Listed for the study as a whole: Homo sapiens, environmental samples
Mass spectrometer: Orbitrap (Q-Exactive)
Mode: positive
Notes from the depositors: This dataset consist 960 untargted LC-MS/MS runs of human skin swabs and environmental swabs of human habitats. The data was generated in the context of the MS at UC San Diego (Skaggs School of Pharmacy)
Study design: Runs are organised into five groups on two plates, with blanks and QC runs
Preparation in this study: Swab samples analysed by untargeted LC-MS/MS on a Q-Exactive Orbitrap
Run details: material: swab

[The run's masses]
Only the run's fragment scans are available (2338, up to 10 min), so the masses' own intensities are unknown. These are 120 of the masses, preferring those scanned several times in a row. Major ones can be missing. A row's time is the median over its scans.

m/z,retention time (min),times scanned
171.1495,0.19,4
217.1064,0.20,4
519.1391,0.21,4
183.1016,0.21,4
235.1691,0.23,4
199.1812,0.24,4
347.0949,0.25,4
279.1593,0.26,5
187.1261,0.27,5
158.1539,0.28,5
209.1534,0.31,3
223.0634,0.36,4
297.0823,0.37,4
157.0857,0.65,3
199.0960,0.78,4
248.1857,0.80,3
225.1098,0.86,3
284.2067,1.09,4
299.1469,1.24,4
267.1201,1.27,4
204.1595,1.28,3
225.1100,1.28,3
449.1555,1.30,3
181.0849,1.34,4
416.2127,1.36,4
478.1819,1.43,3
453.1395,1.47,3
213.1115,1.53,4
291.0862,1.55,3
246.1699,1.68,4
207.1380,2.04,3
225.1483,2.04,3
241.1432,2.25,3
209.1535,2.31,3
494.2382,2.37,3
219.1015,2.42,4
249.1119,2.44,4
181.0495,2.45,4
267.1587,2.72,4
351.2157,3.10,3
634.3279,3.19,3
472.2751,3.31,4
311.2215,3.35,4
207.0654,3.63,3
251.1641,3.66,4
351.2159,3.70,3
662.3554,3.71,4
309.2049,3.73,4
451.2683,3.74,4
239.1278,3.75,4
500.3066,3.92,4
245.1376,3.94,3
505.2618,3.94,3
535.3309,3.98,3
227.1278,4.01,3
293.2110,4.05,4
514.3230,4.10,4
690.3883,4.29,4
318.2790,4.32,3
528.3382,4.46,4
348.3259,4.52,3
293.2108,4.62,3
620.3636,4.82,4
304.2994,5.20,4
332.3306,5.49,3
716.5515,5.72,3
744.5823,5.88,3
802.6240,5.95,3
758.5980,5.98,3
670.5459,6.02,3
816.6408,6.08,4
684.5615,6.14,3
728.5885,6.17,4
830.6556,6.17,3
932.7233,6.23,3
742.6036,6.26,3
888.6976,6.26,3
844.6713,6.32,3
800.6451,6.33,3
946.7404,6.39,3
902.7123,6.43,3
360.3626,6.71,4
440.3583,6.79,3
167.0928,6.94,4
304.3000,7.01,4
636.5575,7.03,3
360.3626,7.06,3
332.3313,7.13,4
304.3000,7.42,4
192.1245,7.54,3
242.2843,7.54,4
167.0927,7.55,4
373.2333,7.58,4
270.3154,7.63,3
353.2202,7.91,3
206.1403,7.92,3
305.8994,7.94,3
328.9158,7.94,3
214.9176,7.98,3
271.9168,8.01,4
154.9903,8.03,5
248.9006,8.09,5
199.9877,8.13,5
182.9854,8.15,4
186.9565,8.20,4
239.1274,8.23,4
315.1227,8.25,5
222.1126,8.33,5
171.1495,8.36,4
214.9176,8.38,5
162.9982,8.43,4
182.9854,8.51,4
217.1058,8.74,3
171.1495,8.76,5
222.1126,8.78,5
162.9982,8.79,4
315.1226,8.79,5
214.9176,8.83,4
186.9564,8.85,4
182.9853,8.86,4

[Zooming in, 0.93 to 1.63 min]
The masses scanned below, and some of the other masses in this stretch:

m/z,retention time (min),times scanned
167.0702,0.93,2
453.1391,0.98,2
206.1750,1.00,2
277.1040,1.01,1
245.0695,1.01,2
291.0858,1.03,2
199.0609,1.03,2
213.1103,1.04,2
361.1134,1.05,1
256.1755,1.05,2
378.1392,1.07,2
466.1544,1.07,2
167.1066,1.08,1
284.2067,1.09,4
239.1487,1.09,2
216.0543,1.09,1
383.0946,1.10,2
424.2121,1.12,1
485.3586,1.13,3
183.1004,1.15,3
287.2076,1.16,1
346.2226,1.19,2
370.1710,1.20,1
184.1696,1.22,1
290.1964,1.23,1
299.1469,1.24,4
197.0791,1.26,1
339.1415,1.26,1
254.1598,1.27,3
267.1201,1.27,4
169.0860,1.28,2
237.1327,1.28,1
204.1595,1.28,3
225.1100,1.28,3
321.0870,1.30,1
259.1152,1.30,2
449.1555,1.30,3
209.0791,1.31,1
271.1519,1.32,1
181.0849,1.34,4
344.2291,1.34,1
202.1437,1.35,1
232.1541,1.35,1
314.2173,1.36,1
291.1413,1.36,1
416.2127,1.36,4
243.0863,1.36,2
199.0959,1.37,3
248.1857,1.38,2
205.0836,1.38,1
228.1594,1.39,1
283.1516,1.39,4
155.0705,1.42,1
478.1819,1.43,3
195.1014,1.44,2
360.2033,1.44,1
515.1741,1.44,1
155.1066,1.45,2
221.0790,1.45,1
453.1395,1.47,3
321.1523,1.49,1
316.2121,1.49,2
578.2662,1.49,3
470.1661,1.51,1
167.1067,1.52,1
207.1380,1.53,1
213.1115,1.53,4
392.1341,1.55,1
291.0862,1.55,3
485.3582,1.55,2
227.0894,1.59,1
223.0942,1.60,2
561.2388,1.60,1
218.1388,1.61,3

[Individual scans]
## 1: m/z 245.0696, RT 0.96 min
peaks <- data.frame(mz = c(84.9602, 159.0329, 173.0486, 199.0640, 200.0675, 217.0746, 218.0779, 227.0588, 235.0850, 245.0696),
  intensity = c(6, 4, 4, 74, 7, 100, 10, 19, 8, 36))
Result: Likely metal adduct ion. Estimated probability 0.85.

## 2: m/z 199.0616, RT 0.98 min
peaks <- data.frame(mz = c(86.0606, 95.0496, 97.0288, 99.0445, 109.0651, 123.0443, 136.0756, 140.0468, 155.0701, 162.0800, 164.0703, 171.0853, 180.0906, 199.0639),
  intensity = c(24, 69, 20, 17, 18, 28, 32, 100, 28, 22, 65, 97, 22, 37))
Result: Small ions: 123.0443 C7H7O2+, 109.0651 C7H9O+, 99.0445 C5H7O2+, 97.0288 C5H5O2+, 95.0496 C6H7O+.

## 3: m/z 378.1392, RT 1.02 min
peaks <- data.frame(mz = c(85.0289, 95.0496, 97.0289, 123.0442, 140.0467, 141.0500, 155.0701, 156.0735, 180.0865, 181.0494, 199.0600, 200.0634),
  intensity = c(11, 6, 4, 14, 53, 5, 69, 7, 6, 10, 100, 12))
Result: Glucosyringic acid, COc1cc(C(=O)O)cc(OC)c1OC1OC(CO)C(O)C(O)C1O or a close isomer (C15H20O10, [M+NH4]+). Estimated probability 0.94. Likely class: Tannins.
Candidates for C15H20O10 [M+NH4]+, with the chance of each: Glucosyringic acid, COc1cc(C(=O)O)cc(OC)c1OC1OC(CO)C(O)C(O)C1O (0.40) | Benzoic acid + 1O, 2MeO, O-Hex, COc1cc(C(=O)OC2OC(CO)C(O)C(O)C2O)cc(OC)c1O (0.12) | none of these (0.48)
Peak assignments: m/z 85.0289 C4H5O2+ | m/z 95.0496 C6H7O+ | m/z 97.0289 C5H5O2+ | m/z 123.0442 C7H7O2+ | m/z 140.0467 C7H8O3+• | m/z 155.0701 C8H11O3+ | m/z 180.0865 C6H14NO5+ | m/z 181.0494 C9H9O4+ | m/z 199.0600 C9H11O5+

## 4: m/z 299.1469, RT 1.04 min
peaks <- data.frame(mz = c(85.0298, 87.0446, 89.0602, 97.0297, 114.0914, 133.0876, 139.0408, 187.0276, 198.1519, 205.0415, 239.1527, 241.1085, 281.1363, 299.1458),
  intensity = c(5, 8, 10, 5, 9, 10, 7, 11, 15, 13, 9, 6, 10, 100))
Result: Tentative composition C13H24NaO6+. A better scan would help confirm this.

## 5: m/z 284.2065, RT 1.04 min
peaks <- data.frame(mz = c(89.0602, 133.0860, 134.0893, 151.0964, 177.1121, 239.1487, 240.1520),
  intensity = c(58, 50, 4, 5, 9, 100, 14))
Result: Tentatively 3,6,9,12,15-Pentaoxaheptadecan-1-ol, CCOCCOCCOCCOCCOCCO (C12H26O6, [M+NH4]+). Estimated probability 0.55. Likely class: Organooxygen compounds.
Candidates for C12H26O6 [M+NH4]+, with the chance of each: 3,6,9,12,15-Pentaoxaheptadecan-1-ol, CCOCCOCCOCCOCCOCCO (0.55) | none of these (0.45)
Peak assignments: m/z 89.0602 C4H9O2+ | m/z 151.0964 C6H15O4+ | m/z 239.1487 C10H23O6+

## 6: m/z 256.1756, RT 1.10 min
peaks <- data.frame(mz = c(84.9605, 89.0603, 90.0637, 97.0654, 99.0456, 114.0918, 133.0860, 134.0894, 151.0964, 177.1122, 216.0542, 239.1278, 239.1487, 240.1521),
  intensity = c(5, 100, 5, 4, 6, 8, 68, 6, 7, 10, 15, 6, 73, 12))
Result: Tentatively pentaethylene glycol, OCCOCCOCCOCCOCCO (C10H22O6, [M+NH4]+). Estimated probability 0.52.
Candidates for C10H22O6 [M+NH4]+, with the chance of each: pentaethylene glycol, OCCOCCOCCOCCOCCO (0.52) | none of these (0.48)
Peak assignments: m/z 89.0603 C4H9O2+ | m/z 97.0654 C6H9O+ | m/z 151.0964 C6H15O4+ | m/z 177.1122 C8H17O4+ | m/z 239.1487 C10H23O6+

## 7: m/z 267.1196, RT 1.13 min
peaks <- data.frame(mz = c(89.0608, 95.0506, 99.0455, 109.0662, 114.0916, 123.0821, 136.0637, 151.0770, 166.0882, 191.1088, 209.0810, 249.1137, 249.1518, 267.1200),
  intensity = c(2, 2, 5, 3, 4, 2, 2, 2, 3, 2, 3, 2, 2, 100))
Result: Not annotated.

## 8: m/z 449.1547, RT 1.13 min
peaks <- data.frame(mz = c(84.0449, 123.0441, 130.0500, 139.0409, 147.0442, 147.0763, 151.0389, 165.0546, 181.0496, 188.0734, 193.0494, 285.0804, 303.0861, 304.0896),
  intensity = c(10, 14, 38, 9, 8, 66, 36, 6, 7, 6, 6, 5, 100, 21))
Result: Ion C21H25N2O9+, likely [M+H]+ of C21H24N2O9; structure open. Estimated probability 0.88.
Candidates for C21H24N2O9 [M+H]+, with the chance of each: NC(=O)CCC(NCc1c(O)cc(O)c2c1OC(c1ccc(O)c(O)c1)C(O)C2)C(=O)O (in silico) (0.15) | none of these (0.85)
Peak assignments: m/z 84.0449 C4H6NO+ | m/z 123.0441 C7H7O2+ | m/z 130.0500 C5H8NO3+ | m/z 147.0442 C9H7O2+ | m/z 147.0763 C5H11N2O3+ | m/z 151.0389 C8H7O3+ | m/z 165.0546 C9H9O3+ | m/z 181.0496 C9H9O4+ | m/z 193.0494 C10H9O4+ | m/z 303.0861 C16H15O6+

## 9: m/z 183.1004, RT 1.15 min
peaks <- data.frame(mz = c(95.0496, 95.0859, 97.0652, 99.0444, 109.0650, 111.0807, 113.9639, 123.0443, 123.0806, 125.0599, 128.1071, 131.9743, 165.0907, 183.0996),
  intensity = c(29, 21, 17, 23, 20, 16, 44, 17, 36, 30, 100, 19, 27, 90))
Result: Neutral losses: H2O to 165.0907, C2H4O2 to 123.0806. Small ions: 125.0599 C7H9O2+, 123.0806 C8H11O+, 123.0443 C7H7O2+, 111.0807 C7H11O+, 109.0650 C7H9O+, 99.0444 C5H7O2+, 97.0652 C6H9O+, 95.0859 C7H11+, 95.0496 C6H7O+.

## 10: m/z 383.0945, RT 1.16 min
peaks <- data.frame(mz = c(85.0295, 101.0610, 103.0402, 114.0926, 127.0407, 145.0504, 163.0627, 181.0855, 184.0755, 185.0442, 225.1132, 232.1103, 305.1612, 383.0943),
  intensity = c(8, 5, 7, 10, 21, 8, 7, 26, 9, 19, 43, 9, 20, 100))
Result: Comes out with scan 3, and the two masses fit one molecule, C15H20O10, as [M+NH4]+ there and [M+Na]+ here. The ion is then C15H20NaO10+.
Candidates for C15H20O10 [M+Na]+, with the chance of each: Benzoic acid + 1O, 2MeO, O-Hex, COc1cc(C(=O)OC2OC(CO)C(O)C(O)C2O)cc(OC)c1O (0.08) | Glucosyringic acid, COc1cc(C(=O)O)cc(OC)c1OC1OC(CO)C(O)C(O)C1O (0.06) | none of these (0.86)
Peak assignments: m/z 85.0295 C4H5O2+ | m/z 145.0504 C6H9O4+ | m/z 181.0855 C10H13O3+ | m/z 185.0442 C8H9O5+ | m/z 225.1132 C12H17O4+ | m/z 383.0943 C15H20NaO10+ (precursor)

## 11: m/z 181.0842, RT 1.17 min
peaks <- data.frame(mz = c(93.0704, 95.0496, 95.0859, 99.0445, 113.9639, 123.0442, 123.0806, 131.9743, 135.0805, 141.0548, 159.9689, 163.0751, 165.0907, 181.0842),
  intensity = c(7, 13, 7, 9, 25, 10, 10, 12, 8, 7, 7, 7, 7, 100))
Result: Tentative composition C8H14NaO3+. This spectrum alone may not be enough to confirm it.

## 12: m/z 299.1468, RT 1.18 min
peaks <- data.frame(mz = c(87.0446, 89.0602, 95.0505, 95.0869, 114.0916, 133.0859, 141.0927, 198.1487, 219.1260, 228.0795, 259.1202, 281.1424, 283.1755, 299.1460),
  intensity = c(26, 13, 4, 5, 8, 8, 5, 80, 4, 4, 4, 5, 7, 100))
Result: Composition C13H24NaO6+; not identified further. A better scan would help confirm this.

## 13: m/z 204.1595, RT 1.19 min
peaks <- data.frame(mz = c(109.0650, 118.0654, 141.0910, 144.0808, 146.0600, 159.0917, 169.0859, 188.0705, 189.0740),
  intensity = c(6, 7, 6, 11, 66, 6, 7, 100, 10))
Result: Tentative composition C10H22NO3+. A better scan would help confirm this. Much of the strong signal is not assigned to this ion.

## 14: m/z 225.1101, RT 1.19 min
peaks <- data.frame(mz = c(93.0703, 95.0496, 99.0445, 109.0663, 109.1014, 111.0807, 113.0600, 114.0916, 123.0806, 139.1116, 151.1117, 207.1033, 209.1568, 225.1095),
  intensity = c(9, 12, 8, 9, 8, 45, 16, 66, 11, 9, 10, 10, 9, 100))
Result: Tentative composition C10H18NaO4+. Estimated probability 0.85.
Candidates for C10H18O4 [M+Na]+, with the chance of each: Sebacic acid, O=C(O)CCCCCCCCC(=O)O (0.12) | none of these (0.88)
Peak assignments: m/z 93.0703 C7H9+ | m/z 95.0496 C6H7O+ | m/z 99.0445 C5H7O2+ | m/z 109.1014 C8H13+ | m/z 111.0807 C7H11O+ | m/z 113.0600 C6H9O2+ | m/z 123.0806 C8H11O+ | m/z 139.1116 C9H15O+ | m/z 151.1117 C10H15O+ | m/z 225.1095 C10H18NaO4+ (precursor)

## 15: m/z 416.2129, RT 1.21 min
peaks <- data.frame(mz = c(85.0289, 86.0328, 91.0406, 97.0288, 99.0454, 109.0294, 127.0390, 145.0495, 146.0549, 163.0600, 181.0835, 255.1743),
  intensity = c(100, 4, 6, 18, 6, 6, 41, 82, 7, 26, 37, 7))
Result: Tentatively CCCCOC1OC(CO)C(OC2OC(CO)C(O)C(O)C2O)C(O)C1O or a related isomer (C16H30O11, [M+NH4]+). Estimated probability 0.52.
Candidates for C16H30O11 [M+NH4]+, with the chance of each: CCCCOC1OC(CO)C(OC2OC(CO)C(O)C(O)C2O)C(O)C1O (0.34) | none of these (0.66)
Peak assignments: m/z 85.0289 C4H5O2+ | m/z 97.0288 C5H5O2+ | m/z 109.0294 C6H5O2+ | m/z 127.0390 C6H7O3+ | m/z 145.0495 C6H9O4+ | m/z 163.0600 C6H11O5+

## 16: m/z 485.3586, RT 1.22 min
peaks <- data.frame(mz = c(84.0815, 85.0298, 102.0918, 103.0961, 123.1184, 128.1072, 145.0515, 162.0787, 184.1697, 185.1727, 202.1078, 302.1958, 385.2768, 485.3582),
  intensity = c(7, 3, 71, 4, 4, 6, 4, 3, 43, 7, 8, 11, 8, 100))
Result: Tentatively CC1(C)CC(OC(=O)CCC(=O)OC2CC(C)(C)N(CCO)C(C)(C)C2)CC(C)(C)N1CCO (C26H48N2O6, [M+H]+). Estimated probability 0.69.
Candidates for C26H48N2O6 [M+H]+, with the chance of each: CC1(C)CC(OC(=O)CCC(=O)OC2CC(C)(C)N(CCO)C(C)(C)C2)CC(C)(C)N1CCO (0.69) | CCON1C(C)(C)CC(OC(=O)CCC(=O)OC2CC(C)(C)N(OCC)C(C)(C)C2)CC1(C)C (0.04) | none of these (0.27)
Peak assignments: m/z 84.0815 C5H10N+ | m/z 102.0918 C5H12NO+ | m/z 128.1072 C7H14NO+ | m/z 184.1697 C11H22NO+ | m/z 202.1078 C9H16NO4+ | m/z 302.1958 C15H28NO5+ | m/z 485.3582 C26H49N2O6+ (precursor)

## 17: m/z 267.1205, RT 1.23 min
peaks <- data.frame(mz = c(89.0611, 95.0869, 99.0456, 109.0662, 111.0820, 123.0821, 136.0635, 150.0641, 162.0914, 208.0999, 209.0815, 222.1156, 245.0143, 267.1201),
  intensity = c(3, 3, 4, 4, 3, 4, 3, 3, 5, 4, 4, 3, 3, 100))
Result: Tentative composition C12H20NaO5+. A better scan would help confirm this.

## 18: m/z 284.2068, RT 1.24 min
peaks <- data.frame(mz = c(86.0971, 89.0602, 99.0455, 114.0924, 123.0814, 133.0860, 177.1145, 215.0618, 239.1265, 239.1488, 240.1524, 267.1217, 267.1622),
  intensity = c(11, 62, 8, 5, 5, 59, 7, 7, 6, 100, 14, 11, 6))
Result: Ion C12H30NO6+, likely [M+NH4]+ of C12H26O6; structure open. A better scan would help confirm this. Estimated probability 0.71.
Peak assignments: m/z 89.0602 C4H9O2+ | m/z 123.0814 C8H11O+ | m/z 239.1488 C10H23O6+

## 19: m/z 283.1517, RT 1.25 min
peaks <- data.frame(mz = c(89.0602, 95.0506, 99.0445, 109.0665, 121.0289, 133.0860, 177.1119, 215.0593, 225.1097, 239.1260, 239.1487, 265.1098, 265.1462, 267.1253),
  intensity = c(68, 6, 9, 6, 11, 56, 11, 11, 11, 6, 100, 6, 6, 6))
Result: Small ions: 99.0445 C5H7O2+, 89.0602 C4H9O2+. Possible markers: 89.0602 (polyethylene glycol unit).

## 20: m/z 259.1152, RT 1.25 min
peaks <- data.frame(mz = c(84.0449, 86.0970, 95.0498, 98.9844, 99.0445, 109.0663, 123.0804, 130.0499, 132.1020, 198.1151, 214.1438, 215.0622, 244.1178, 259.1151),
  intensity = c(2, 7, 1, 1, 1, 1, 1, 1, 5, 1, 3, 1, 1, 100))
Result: Small ions: 95.0498 C6H7O+, 86.0970 C5H12N+, 84.0449 C4H6NO+. Possible markers: 86.0970 (leucine or isoleucine immonium), 84.0449 (glutamate or glutamine fragment).

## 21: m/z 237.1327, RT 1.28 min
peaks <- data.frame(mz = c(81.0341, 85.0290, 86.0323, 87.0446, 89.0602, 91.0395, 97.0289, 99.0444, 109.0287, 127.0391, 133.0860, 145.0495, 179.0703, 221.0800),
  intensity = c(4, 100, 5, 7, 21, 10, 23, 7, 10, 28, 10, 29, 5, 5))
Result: Ion C10H21O6+, likely [M+H]+ of C10H20O6; structure open. Estimated probability 0.94. Likely class: Organooxygen compounds.
Candidates for C10H20O6 [M+H]+, with the chance of each: Butyl-a-glucopyranoside, CCCCOC1OC(CO)C(O)C(O)C1O (0.11) | 2-butan-2-yloxy-6-(hydroxymethyl)oxane-3,4,5-triol, CCC(C)OC1OC(CO)C(O)C(O)C1O (0.05) | 2-(hydroxymethyl)-6-(2-methylpropoxy)oxane-3,4,5-triol, CC(C)COC1OC(CO)C(O)C(O)C1O (0.05) | none of these (0.79)
Peak assignments: m/z 81.0341 C5H5O+ | m/z 85.0290 C4H5O2+ | m/z 87.0446 C4H7O2+ | m/z 89.0602 C4H9O2+ | m/z 91.0395 C3H7O3+ | m/z 97.0289 C5H5O2+ | m/z 99.0444 C5H7O2+ | m/z 109.0287 C6H5O2+ | m/z 127.0391 C6H7O3+

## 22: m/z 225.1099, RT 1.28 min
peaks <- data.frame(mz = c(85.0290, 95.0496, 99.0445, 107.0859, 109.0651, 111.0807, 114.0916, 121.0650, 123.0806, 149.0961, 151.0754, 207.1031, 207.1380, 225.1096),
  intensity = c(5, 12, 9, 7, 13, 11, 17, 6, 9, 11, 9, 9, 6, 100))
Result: Tentative composition C10H18NaO4+. A better scan would help confirm this. Estimated probability 0.83.
Peak assignments: m/z 85.0290 C4H5O2+ | m/z 95.0496 C6H7O+ | m/z 99.0445 C5H7O2+ | m/z 107.0859 C8H11+ | m/z 109.0651 C7H9O+ | m/z 111.0807 C7H11O+ | m/z 121.0650 C8H9O+ | m/z 123.0806 C8H11O+ | m/z 149.0961 C10H13O+ | m/z 151.0754 C9H11O2+ | m/z 225.1096 C10H18NaO4+ (precursor)

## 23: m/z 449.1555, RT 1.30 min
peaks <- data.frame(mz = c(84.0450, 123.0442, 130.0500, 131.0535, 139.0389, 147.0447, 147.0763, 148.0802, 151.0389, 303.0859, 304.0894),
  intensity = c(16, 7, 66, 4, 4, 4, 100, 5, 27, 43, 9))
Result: Ion C21H25N2O9+, likely [M+H]+ of C21H24N2O9; structure open. Estimated probability 0.88.
Candidates for C21H24N2O9 [M+H]+, with the chance of each: NC(=O)CCC(NCc1c(O)cc(O)c2c1OC(c1ccc(O)c(O)c1)C(O)C2)C(=O)O (in silico) (0.15) | none of these (0.85)
Peak assignments: m/z 84.0450 C4H6NO+ | m/z 123.0442 C7H7O2+ | m/z 130.0500 C5H8NO3+ | m/z 139.0389 C7H7O3+ | m/z 147.0447 C9H7O2+ | m/z 147.0763 C5H11N2O3+ | m/z 151.0389 C8H7O3+ | m/z 303.0859 C16H15O6+

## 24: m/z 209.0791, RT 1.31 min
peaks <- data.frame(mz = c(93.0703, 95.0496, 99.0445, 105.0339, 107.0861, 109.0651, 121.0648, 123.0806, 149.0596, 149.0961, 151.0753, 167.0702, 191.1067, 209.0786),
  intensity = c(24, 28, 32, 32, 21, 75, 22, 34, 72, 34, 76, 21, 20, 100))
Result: Ion C9H14NaO4+, likely [M+Na]+ of C9H14O4; structure open. A better scan would help confirm this. Estimated probability 0.74.
Peak assignments: m/z 93.0703 C7H9+ | m/z 95.0496 C6H7O+ | m/z 99.0445 C5H7O2+ | m/z 105.0339 C7H5O+ | m/z 107.0861 C8H11+ | m/z 109.0651 C7H9O+ | m/z 121.0648 C8H9O+ | m/z 123.0806 C8H11O+ | m/z 149.0596 C9H9O2+ | m/z 151.0753 C9H11O2+ | m/z 167.0702 C9H11O3+ | m/z 209.0786 C9H14NaO4+ (precursor)

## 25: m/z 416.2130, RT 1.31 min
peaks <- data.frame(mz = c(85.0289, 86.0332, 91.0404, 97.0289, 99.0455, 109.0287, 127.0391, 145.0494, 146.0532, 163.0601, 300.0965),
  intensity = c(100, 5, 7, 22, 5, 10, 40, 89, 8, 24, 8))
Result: Tentatively CCCCOC1OC(CO)C(OC2OC(CO)C(O)C(O)C2O)C(O)C1O or a related isomer (C16H30O11, [M+NH4]+). Estimated probability 0.52.
Candidates for C16H30O11 [M+NH4]+, with the chance of each: CCCCOC1OC(CO)C(OC2OC(CO)C(O)C(O)C2O)C(O)C1O (0.34) | none of these (0.66)
Peak assignments: m/z 85.0289 C4H5O2+ | m/z 97.0289 C5H5O2+ | m/z 109.0287 C6H5O2+ | m/z 127.0391 C6H7O3+ | m/z 145.0494 C6H9O4+ | m/z 163.0601 C6H11O5+

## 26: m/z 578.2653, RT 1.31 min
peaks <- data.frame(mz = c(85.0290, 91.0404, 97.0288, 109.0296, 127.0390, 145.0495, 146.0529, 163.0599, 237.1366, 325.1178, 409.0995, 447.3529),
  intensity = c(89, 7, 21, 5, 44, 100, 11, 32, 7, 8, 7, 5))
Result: Tentatively CCCCOC1OC(COC2OC(COC3OC(CO)C(O)C(O)C3O)C(O)C(O)C2O)C(O)C(O)C1O or a related isomer (C22H40O16, [M+NH4]+). Estimated probability 0.50.
Peak assignments: m/z 85.0290 C4H5O2+ | m/z 97.0288 C5H5O2+ | m/z 109.0296 C6H5O2+ | m/z 127.0390 C6H7O3+ | m/z 145.0495 C6H9O4+ | m/z 163.0599 C6H11O5+

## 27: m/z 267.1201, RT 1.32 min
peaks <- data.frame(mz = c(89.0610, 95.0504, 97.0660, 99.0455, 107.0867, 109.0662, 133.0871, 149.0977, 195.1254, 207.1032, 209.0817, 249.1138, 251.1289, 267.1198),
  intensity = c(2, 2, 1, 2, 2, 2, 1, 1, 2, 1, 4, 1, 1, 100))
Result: Tentative composition C12H20NaO5+. A better scan would help confirm this.

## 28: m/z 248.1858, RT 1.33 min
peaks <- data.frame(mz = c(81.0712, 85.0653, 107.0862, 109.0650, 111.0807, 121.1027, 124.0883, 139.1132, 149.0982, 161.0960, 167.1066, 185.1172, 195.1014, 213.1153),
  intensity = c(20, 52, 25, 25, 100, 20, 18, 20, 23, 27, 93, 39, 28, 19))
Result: Ion C12H26NO4+, likely [M+NH4]+ of C12H22O4; structure open. Estimated probability 0.82.
Peak assignments: m/z 85.0653 C5H9O+ | m/z 107.0862 C8H11+ | m/z 109.0650 C7H9O+ | m/z 111.0807 C7H11O+ | m/z 167.1066 C10H15O2+ | m/z 185.1172 C10H17O3+

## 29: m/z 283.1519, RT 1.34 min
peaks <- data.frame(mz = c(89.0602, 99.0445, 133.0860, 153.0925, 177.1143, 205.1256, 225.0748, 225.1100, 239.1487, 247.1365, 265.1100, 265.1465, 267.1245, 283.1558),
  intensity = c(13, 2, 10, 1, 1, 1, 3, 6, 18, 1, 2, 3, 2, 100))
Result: Small ions: 99.0445 C5H7O2+, 89.0602 C4H9O2+. Possible markers: 89.0602 (polyethylene glycol unit).

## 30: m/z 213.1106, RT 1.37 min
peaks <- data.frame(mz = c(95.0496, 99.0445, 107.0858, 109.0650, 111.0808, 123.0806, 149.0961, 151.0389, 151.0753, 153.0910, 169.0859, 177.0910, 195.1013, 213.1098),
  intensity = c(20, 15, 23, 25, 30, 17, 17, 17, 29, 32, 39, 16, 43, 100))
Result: Tentative composition C9H18NaO4+. This spectrum alone may not be enough to confirm it.

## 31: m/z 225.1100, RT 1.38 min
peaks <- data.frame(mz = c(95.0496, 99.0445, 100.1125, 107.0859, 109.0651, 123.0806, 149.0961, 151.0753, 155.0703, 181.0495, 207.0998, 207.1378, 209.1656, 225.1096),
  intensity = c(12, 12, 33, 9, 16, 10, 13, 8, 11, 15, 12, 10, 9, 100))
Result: Tentative composition C10H18NaO4+. Estimated probability 0.74.
Peak assignments: m/z 95.0496 C6H7O+ | m/z 99.0445 C5H7O2+ | m/z 107.0859 C8H11+ | m/z 109.0651 C7H9O+ | m/z 123.0806 C8H11O+ | m/z 149.0961 C10H13O+ | m/z 151.0753 C9H11O2+ | m/z 155.0703 C8H11O3+ | m/z 207.0998 C10H16NaO3+ | m/z 225.1096 C10H18NaO4+ (precursor)

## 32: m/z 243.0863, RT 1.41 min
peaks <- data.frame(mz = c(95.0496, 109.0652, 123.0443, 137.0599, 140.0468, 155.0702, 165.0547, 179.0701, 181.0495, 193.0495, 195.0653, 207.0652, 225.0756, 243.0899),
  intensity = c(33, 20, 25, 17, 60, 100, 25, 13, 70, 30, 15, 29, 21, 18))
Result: Tentatively 2,3-dihydroxy-1-(4-hydroxy-3,5-dimethoxyphenyl)propan-1-one, COc1cc(C(=O)C(O)CO)cc(OC)c1O (C11H14O6, [M+H]+). Estimated probability 0.60.
Candidates for C11H14O6 [M+H]+, with the chance of each: 2,3-dihydroxy-1-(4-hydroxy-3,5-dimethoxyphenyl)propan-1-one, COc1cc(C(=O)C(O)CO)cc(OC)c1O (0.60) | methyl 2-hydroxy-2-(4-hydroxy-3,5-dimethoxyphenyl)acetate, COC(=O)C(O)c1cc(OC)c(O)c(OC)c1 (0.03) | none of these (0.37)
Peak assignments: m/z 95.0496 C6H7O+ | m/z 109.0652 C7H9O+ | m/z 123.0443 C7H7O2+ | m/z 137.0599 C8H9O2+ | m/z 140.0468 C7H8O3+• | m/z 155.0702 C8H11O3+ | m/z 165.0547 C9H9O3+ | m/z 179.0701 C10H11O3+ | m/z 181.0495 C9H9O4+ | m/z 193.0495 C10H9O4+ | m/z 195.0653 C10H11O4+ | m/z 207.0652 C11H11O4+ | m/z 225.0756 C11H13O5+

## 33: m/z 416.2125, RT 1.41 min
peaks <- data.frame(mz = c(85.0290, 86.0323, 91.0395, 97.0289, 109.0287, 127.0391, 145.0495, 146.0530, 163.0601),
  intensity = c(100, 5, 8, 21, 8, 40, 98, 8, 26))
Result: Tentatively CCCCOC1OC(CO)C(OC2OC(CO)C(O)C(O)C2O)C(O)C1O or a related isomer (C16H30O11, [M+NH4]+). Estimated probability 0.52.
Candidates for C16H30O11 [M+NH4]+, with the chance of each: CCCCOC1OC(CO)C(OC2OC(CO)C(O)C(O)C2O)C(O)C1O (0.34) | none of these (0.66)
Peak assignments: m/z 85.0290 C4H5O2+ | m/z 91.0395 C3H7O3+ | m/z 97.0289 C5H5O2+ | m/z 109.0287 C6H5O2+ | m/z 127.0391 C6H7O3+ | m/z 145.0495 C6H9O4+ | m/z 163.0601 C6H11O5+

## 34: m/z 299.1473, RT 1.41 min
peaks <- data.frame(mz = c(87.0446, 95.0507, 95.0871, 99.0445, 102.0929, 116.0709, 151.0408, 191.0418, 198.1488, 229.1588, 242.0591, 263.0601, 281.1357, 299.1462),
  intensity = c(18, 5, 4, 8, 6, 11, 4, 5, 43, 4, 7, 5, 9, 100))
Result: Tentative composition C13H24NaO6+. A better scan would help confirm this.

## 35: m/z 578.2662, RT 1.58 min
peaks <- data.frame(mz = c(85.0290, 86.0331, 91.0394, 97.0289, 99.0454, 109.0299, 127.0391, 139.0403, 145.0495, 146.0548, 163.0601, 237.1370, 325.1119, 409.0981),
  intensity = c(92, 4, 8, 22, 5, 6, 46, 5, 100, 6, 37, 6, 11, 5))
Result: Ion C22H44NO16+, likely [M+NH4]+ of C22H40O16; structure open. Estimated probability 0.95.
Peak assignments: m/z 85.0290 C4H5O2+ | m/z 91.0394 C3H7O3+ | m/z 97.0289 C5H5O2+ | m/z 127.0391 C6H7O3+ | m/z 145.0495 C6H9O4+ | m/z 163.0601 C6H11O5+ | m/z 325.1119 C12H21O10+

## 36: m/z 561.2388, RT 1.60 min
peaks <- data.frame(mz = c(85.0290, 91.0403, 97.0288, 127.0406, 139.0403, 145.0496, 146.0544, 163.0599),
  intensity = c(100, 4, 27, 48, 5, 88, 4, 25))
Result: Composition C22H41O16+; not identified further. Estimated probability 0.98. Likely class: Organooxygen compounds.
Peak assignments: m/z 85.0290 C4H5O2+ | m/z 97.0288 C5H5O2+ | m/z 145.0496 C6H9O4+ | m/z 163.0599 C6H11O5+

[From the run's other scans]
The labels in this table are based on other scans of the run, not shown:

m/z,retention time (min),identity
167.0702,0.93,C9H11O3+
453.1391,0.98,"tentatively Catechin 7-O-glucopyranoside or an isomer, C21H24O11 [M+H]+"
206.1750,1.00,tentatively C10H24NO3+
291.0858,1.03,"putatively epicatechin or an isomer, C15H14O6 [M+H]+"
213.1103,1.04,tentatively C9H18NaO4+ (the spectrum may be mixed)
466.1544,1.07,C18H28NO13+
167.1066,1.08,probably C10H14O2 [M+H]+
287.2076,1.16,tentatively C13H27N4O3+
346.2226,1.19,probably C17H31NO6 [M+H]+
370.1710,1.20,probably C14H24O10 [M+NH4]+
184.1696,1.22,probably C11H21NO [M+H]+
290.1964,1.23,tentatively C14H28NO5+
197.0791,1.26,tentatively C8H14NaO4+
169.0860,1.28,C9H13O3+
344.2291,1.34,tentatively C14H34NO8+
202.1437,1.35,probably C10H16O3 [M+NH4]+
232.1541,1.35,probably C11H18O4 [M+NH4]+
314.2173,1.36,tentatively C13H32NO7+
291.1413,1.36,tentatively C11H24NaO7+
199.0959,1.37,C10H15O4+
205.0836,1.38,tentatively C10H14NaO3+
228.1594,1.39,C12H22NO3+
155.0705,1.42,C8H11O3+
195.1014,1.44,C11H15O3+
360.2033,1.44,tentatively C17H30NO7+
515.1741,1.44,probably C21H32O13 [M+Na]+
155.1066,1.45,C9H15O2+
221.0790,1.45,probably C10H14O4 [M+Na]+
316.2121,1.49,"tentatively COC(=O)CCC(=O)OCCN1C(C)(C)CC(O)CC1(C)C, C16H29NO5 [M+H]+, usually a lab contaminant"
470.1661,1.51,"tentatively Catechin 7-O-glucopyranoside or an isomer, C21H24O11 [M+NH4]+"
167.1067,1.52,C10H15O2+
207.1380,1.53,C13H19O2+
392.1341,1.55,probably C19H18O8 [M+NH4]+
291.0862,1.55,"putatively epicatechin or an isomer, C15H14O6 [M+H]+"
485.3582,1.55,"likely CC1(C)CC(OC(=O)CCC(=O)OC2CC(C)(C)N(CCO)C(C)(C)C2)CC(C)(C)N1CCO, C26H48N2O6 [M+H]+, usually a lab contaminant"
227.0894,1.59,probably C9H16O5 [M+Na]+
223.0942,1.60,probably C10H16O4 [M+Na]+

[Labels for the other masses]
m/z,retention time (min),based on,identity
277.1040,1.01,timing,"probably [M+K]+ of the molecule that gives 256.1755 (tentatively pentaethylene glycol), usually a lab contaminant"
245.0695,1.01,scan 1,probably a metal adduct ion
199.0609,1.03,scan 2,no label
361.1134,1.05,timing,probably [M+H]+ of the molecule that gives 378.1392 (Glucosyringic acid or an isomer)
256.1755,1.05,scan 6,"tentatively pentaethylene glycol, C10H22O6 [M+NH4]+, usually a lab contaminant"
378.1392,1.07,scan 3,"Glucosyringic acid or an isomer, C15H20O10 [M+NH4]+"
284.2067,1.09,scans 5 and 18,"tentatively 3,6,9,12,15-Pentaoxaheptadecan-1-ol, C12H26O6 [M+NH4]+, usually a lab contaminant"
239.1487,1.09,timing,"probably [M+H]+ of the molecule that gives 256.1755 (tentatively pentaethylene glycol), usually a lab contaminant"
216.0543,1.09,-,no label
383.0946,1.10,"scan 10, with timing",probably [M+Na]+ of the molecule that gives 378.1392 (Glucosyringic acid or an isomer)
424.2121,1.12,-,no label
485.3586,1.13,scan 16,"tentatively CC1(C)CC(OC(=O)CCC(=O)OC2CC(C)(C)N(CCO)C(C)(C)C2)CC(C)(C)N1CCO, C26H48N2O6 [M+H]+, usually a lab contaminant"
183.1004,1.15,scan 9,no label
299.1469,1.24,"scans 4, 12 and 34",tentatively C13H24NaO6+
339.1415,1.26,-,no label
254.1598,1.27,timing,probably [M+NH4]+ of the molecule that gives 237.1327 (C10H20O6)
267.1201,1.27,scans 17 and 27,tentatively C12H20NaO5+
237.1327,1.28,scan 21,probably C10H20O6 [M+H]+
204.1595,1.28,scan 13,tentatively C10H22NO3+ (the spectrum may be mixed)
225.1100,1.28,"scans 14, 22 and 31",tentatively C10H18NaO4+
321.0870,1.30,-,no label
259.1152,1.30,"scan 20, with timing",probably [M+Na]+ of the molecule that gives 237.1327 (C10H20O6)
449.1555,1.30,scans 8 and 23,probably C21H24N2O9 [M+H]+
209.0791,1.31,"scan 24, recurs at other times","probably C9H14O4 [M+Na]+ (perhaps background, or a peak's tail)"
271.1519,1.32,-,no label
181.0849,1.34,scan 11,tentatively C8H14NaO3+
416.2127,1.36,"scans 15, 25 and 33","tentatively CCCCOC1OC(CO)C(OC2OC(CO)C(O)C(O)C2O)C(O)C1O or an isomer, C16H30O11 [M+NH4]+"
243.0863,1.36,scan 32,"tentatively 2,3-dihydroxy-1-(4-hydroxy-3,5-dimethoxyphenyl)propan-1-one, C11H14O6 [M+H]+"
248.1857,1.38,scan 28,probably C12H22O4 [M+NH4]+
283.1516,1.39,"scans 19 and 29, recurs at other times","no label (perhaps background, or a peak's tail)"
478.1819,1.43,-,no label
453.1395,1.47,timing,probably [M+H]+ of the molecule that gives 470.1661 (tentatively Catechin 7-O-glucopyranoside or an isomer)
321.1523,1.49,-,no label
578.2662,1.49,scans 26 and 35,"tentatively CCCCOC1OC(COC2OC(COC3OC(CO)C(O)C(O)C3O)C(O)C(O)C2O)C(O)C(O)C1O or an isomer, C22H40O16 [M+NH4]+"
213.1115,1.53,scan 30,tentatively C9H18NaO4+
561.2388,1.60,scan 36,C22H41O16+
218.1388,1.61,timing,probably [M+NH4]+ of the molecule that gives 223.0942 (C10H16O4)

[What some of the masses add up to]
- At 1.05 min, 3 masses probably come from one molecule, tentatively pentaethylene glycol (C10H22O6), usually a lab contaminant: 256.1755 [M+NH4]+, 239.1487 [M+H]+ and 277.1040 [M+K]+.
- At 1.07 min, 3 masses probably come from one molecule, Glucosyringic acid or an isomer (C15H20O10): 378.1392 [M+NH4]+, 361.1134 [M+H]+ and 383.0946 [M+Na]+.
- At 1.28 min, 3 masses probably come from one molecule, C10H20O6: 237.1327 [M+H]+, 259.1152 [M+Na]+ and 254.1598 [M+NH4]+.
- At 1.51 min, 2 masses probably come from one molecule, tentatively Catechin 7-O-glucopyranoside or an isomer (C21H24O11): 470.1661 [M+NH4]+ and 453.1395 [M+H]+.
- At 1.60 min, 2 masses probably come from one molecule, C10H16O4: 223.0942 [M+Na]+ and 218.1388 [M+NH4]+.